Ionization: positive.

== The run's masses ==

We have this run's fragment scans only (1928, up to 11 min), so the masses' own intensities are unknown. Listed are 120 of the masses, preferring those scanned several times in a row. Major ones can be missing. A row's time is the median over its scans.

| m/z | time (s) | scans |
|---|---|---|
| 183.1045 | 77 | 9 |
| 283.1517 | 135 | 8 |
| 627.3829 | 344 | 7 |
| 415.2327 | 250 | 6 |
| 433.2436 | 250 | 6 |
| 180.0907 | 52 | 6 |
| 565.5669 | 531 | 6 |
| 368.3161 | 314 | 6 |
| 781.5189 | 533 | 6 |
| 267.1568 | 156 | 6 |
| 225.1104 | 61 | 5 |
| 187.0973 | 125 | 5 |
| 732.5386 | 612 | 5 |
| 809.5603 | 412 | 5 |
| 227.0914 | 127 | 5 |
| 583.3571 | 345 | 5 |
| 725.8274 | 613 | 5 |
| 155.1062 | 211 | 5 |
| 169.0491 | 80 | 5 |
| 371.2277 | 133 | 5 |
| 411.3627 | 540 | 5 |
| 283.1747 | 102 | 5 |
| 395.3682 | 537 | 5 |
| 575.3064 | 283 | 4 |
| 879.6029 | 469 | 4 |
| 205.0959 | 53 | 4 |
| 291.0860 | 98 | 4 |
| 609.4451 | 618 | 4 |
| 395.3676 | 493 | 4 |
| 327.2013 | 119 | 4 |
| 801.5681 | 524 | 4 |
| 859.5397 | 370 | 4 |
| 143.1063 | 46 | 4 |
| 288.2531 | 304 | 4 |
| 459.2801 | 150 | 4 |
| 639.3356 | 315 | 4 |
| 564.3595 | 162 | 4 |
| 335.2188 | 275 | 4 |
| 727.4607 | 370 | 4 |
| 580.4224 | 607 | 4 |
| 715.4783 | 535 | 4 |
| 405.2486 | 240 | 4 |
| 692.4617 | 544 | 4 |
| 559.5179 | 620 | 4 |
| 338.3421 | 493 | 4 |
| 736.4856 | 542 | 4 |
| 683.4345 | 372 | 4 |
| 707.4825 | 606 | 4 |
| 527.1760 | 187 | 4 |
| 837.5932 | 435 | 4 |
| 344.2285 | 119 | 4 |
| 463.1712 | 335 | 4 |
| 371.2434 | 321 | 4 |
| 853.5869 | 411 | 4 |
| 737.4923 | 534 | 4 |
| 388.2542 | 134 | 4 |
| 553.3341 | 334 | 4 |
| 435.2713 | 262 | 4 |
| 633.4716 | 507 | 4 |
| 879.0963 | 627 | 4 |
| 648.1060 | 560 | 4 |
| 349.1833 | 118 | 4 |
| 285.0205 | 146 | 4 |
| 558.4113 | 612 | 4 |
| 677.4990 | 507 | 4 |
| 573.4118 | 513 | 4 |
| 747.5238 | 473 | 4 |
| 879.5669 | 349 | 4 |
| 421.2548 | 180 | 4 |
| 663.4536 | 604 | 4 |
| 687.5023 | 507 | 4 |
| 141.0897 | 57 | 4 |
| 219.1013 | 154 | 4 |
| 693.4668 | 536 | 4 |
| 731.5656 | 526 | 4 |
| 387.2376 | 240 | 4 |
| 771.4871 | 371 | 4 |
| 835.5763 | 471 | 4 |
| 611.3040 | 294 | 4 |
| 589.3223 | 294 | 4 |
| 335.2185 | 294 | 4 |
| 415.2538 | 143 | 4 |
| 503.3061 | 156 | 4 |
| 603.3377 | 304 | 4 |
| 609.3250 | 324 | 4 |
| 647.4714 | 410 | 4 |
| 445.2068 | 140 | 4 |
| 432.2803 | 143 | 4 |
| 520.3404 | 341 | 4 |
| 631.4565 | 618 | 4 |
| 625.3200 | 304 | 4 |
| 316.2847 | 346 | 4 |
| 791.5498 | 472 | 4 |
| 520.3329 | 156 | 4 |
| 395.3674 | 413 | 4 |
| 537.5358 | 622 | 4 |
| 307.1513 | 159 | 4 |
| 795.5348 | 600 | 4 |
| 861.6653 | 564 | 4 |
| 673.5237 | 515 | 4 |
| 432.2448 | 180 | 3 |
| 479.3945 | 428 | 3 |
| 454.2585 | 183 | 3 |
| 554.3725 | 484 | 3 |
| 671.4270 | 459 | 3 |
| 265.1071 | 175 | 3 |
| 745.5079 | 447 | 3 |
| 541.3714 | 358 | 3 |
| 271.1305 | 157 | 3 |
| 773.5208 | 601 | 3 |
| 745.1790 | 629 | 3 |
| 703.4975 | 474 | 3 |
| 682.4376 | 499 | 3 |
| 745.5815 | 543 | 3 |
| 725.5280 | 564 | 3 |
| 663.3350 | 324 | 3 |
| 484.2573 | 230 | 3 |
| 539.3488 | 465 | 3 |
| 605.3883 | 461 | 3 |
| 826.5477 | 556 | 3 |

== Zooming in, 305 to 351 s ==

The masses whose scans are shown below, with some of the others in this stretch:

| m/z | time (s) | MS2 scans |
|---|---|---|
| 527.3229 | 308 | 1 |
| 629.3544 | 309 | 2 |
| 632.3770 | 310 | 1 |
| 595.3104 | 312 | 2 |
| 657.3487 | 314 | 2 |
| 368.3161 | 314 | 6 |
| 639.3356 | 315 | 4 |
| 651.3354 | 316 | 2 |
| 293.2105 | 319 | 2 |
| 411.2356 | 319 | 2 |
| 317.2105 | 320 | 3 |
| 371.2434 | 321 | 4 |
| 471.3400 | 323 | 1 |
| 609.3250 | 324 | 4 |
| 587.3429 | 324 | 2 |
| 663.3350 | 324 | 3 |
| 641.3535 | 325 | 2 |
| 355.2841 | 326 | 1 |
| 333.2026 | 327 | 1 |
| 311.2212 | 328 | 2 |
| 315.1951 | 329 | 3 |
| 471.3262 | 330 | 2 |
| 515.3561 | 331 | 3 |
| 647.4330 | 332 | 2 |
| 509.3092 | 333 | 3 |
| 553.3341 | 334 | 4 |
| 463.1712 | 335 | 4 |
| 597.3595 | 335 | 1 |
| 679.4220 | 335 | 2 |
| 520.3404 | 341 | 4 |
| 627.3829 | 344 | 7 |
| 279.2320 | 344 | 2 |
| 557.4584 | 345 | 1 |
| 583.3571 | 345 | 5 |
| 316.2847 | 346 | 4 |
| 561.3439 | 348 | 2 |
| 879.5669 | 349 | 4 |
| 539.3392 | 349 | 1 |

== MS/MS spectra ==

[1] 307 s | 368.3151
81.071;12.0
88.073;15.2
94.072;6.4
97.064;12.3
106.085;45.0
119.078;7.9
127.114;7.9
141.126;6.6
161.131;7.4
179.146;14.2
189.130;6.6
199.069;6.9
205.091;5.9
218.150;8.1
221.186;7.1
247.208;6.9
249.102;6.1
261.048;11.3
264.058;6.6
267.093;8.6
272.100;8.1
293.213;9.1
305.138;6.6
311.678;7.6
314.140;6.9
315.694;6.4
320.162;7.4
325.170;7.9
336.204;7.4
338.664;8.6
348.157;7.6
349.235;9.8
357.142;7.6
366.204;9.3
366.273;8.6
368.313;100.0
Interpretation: Ion formula C22H42NO3+; adduct and structure open. A better scan would help confirm this.

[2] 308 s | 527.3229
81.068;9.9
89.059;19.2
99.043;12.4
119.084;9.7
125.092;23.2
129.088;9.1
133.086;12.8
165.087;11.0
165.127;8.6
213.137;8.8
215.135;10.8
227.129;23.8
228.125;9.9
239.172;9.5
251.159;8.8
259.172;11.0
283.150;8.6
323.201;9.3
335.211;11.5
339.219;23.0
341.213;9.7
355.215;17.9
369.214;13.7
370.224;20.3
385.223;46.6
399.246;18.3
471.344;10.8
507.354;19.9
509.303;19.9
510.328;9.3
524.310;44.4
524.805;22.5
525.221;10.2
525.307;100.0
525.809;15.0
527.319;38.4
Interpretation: Tentative composition C28H47O9+. A better scan would help confirm this.

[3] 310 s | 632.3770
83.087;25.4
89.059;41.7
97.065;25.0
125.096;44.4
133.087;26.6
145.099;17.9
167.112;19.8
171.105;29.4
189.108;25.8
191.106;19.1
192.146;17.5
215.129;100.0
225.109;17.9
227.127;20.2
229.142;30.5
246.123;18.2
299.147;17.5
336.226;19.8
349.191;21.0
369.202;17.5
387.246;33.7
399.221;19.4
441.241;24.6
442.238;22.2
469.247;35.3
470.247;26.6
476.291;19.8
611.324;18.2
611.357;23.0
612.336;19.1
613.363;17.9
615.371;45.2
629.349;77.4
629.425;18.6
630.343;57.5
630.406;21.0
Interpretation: Small ions: 125.096 C8H13O+, 97.065 C6H9O+, 89.059 C4H9O2+.

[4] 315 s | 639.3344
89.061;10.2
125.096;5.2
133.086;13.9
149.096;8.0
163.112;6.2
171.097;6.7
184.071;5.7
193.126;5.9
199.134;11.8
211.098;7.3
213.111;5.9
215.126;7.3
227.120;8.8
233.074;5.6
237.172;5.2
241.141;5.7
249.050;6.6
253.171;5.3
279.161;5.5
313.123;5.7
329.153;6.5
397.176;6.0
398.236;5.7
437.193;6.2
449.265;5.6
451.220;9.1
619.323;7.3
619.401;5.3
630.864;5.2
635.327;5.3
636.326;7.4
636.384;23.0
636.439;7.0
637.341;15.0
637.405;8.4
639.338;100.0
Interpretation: Tentative composition C31H52NaO12+. A better scan would help confirm this.

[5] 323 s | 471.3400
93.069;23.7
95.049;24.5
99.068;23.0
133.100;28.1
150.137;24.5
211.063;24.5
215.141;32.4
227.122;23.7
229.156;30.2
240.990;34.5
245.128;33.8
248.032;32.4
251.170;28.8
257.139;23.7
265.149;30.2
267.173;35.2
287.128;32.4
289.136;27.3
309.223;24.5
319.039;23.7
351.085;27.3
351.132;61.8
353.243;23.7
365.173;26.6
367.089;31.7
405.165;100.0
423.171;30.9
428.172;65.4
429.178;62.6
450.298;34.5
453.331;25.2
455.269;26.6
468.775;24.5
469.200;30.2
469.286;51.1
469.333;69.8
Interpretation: Small ions: 95.049 C6H7O+, 93.069 C7H9+.

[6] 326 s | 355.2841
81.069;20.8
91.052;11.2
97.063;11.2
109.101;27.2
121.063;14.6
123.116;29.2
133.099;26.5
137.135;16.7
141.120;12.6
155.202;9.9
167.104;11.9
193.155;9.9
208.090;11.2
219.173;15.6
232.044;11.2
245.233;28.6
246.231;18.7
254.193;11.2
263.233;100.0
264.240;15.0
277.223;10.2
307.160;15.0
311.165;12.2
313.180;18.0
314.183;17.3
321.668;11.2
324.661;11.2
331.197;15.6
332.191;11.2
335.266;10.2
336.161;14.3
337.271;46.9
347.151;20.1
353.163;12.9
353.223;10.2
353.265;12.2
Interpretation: Tentative composition C21H39O4+. Much of the strong signal is not assigned to this ion.

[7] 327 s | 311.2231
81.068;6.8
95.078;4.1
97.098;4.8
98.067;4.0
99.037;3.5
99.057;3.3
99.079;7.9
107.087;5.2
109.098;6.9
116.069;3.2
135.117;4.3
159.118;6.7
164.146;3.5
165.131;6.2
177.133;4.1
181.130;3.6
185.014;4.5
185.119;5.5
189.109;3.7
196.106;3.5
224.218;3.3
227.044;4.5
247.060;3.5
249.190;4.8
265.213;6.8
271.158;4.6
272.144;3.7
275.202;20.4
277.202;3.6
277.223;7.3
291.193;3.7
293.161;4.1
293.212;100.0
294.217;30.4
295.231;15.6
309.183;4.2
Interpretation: Ion formula C18H31O4+; adduct and structure open. A better scan would help confirm this.

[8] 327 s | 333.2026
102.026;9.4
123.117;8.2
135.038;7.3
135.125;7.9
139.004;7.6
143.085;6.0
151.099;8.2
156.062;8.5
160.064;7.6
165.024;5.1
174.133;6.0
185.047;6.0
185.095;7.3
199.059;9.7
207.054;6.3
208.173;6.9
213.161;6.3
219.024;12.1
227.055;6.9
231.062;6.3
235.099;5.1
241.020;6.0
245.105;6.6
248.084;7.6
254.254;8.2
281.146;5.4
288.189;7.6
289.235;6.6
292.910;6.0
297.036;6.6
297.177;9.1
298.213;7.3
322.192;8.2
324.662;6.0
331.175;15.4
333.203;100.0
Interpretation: Tentative composition C18H30NaO4+. Another ion of the same compound would help confirm this.

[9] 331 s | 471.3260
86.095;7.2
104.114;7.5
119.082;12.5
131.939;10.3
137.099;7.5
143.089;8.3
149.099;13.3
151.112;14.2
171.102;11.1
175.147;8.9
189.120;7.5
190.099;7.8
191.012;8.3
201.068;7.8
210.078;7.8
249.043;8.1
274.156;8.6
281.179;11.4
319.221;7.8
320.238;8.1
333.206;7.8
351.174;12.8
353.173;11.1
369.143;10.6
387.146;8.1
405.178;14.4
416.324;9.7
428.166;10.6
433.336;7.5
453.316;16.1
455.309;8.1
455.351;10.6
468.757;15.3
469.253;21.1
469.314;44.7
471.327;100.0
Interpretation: Precursor loses H2O to 453.316. Small ions: 151.112 C10H15O+.

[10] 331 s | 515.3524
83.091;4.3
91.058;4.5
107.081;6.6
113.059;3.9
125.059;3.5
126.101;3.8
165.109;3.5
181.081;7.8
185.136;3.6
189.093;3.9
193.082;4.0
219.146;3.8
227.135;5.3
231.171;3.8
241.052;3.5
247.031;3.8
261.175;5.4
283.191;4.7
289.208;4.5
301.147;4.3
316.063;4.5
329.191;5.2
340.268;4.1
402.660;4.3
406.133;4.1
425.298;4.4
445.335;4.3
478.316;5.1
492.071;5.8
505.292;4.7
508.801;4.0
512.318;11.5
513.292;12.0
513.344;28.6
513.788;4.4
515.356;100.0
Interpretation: Small ions: 125.059 C7H9O2+, 107.081 C3H11N2O2+.

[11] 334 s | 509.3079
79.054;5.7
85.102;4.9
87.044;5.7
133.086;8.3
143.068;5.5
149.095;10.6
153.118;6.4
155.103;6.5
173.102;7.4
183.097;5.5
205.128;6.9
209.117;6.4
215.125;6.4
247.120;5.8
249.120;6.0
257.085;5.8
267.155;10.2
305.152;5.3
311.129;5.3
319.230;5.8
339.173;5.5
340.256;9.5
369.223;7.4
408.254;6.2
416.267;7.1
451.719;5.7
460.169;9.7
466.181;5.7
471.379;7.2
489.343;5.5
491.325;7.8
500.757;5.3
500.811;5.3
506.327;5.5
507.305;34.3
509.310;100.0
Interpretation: Small ions: 133.086 C6H13O3+, 87.044 C4H7O2+, 85.102 C6H13+, 79.054 C6H7+.

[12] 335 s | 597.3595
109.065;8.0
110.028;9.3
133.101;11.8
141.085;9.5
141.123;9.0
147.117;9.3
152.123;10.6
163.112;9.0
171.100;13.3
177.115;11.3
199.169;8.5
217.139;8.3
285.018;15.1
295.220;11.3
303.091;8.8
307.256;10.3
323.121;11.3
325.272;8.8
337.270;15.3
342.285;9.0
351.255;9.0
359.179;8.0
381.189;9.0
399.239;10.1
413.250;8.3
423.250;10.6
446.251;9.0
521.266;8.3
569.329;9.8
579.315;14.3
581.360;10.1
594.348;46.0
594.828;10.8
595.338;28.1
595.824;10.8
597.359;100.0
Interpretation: Precursor loses C2H4 to 569.329. Small ions: 163.112 C11H15O+, 147.117 C11H15+, 133.101 C10H13+, 109.065 C7H9O+.

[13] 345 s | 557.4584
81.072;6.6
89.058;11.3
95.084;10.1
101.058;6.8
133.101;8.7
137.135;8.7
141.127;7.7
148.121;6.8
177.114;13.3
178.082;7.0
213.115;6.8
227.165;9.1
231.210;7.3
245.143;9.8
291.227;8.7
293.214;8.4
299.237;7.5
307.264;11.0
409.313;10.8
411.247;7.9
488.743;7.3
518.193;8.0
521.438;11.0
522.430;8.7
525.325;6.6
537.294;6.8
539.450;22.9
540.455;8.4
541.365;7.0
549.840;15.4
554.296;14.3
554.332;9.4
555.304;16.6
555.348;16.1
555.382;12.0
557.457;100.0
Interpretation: Ion formula C36H61O4+; adduct and structure open. A better scan would help confirm this.

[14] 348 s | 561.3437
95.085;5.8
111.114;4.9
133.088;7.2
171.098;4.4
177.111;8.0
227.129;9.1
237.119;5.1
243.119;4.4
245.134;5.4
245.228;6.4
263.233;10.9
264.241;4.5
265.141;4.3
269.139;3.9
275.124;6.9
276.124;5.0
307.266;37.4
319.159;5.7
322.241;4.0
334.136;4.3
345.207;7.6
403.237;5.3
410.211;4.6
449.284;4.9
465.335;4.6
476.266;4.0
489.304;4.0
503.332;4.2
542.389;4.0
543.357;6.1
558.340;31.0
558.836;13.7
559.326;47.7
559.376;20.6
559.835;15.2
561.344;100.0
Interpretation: Tentative composition C32H49O8+. A better scan would help confirm this.

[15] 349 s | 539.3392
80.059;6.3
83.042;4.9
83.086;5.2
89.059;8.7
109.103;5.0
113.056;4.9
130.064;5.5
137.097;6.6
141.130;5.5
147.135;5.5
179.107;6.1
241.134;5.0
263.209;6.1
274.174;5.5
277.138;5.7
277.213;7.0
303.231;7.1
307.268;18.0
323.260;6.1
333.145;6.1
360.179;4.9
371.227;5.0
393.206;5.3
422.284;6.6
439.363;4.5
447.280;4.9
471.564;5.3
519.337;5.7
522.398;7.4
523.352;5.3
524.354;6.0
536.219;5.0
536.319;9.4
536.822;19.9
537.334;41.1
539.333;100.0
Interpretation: Small ions: 130.064 C9H8N+, 89.059 C4H9O2+, 83.086 C6H11+.

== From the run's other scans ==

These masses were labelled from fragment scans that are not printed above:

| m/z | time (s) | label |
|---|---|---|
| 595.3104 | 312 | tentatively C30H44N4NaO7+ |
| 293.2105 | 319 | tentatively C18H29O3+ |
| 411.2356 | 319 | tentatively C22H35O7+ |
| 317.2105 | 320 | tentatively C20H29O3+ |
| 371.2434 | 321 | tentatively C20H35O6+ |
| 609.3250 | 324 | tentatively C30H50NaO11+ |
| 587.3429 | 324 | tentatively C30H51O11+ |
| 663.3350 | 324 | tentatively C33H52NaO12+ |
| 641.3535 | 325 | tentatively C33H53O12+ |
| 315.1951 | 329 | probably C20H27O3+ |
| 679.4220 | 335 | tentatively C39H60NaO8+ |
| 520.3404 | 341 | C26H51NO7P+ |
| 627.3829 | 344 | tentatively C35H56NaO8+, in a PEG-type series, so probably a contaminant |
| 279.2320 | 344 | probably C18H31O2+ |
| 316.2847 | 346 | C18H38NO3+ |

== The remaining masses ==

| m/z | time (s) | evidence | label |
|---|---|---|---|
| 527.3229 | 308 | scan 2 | tentatively C28H47O9+ |
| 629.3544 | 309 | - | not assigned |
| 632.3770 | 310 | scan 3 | not assigned |
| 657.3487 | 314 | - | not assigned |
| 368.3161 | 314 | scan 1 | probably C22H42NO3+ |
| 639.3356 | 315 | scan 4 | tentatively C31H52NaO12+ |
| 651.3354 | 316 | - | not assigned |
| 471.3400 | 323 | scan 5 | not assigned |
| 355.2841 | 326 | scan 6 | tentatively C21H39O4+ (the spectrum may be mixed) |
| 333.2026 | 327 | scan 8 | tentatively C18H30NaO4+ |
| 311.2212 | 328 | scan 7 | probably C18H31O4+ |
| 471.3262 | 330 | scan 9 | not assigned |
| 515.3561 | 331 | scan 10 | not assigned |
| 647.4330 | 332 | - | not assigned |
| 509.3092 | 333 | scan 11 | not assigned |
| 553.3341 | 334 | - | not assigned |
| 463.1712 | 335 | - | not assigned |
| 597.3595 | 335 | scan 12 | not assigned |
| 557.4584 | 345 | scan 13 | probably C36H61O4+ |
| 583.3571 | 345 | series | probably a PEG-type polymer or detergent, in a series with steps of C2H4O |
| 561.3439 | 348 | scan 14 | tentatively C32H49O8+, in a PEG-type series, so probably a contaminant |
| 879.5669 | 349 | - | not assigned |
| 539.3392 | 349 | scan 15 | not assigned |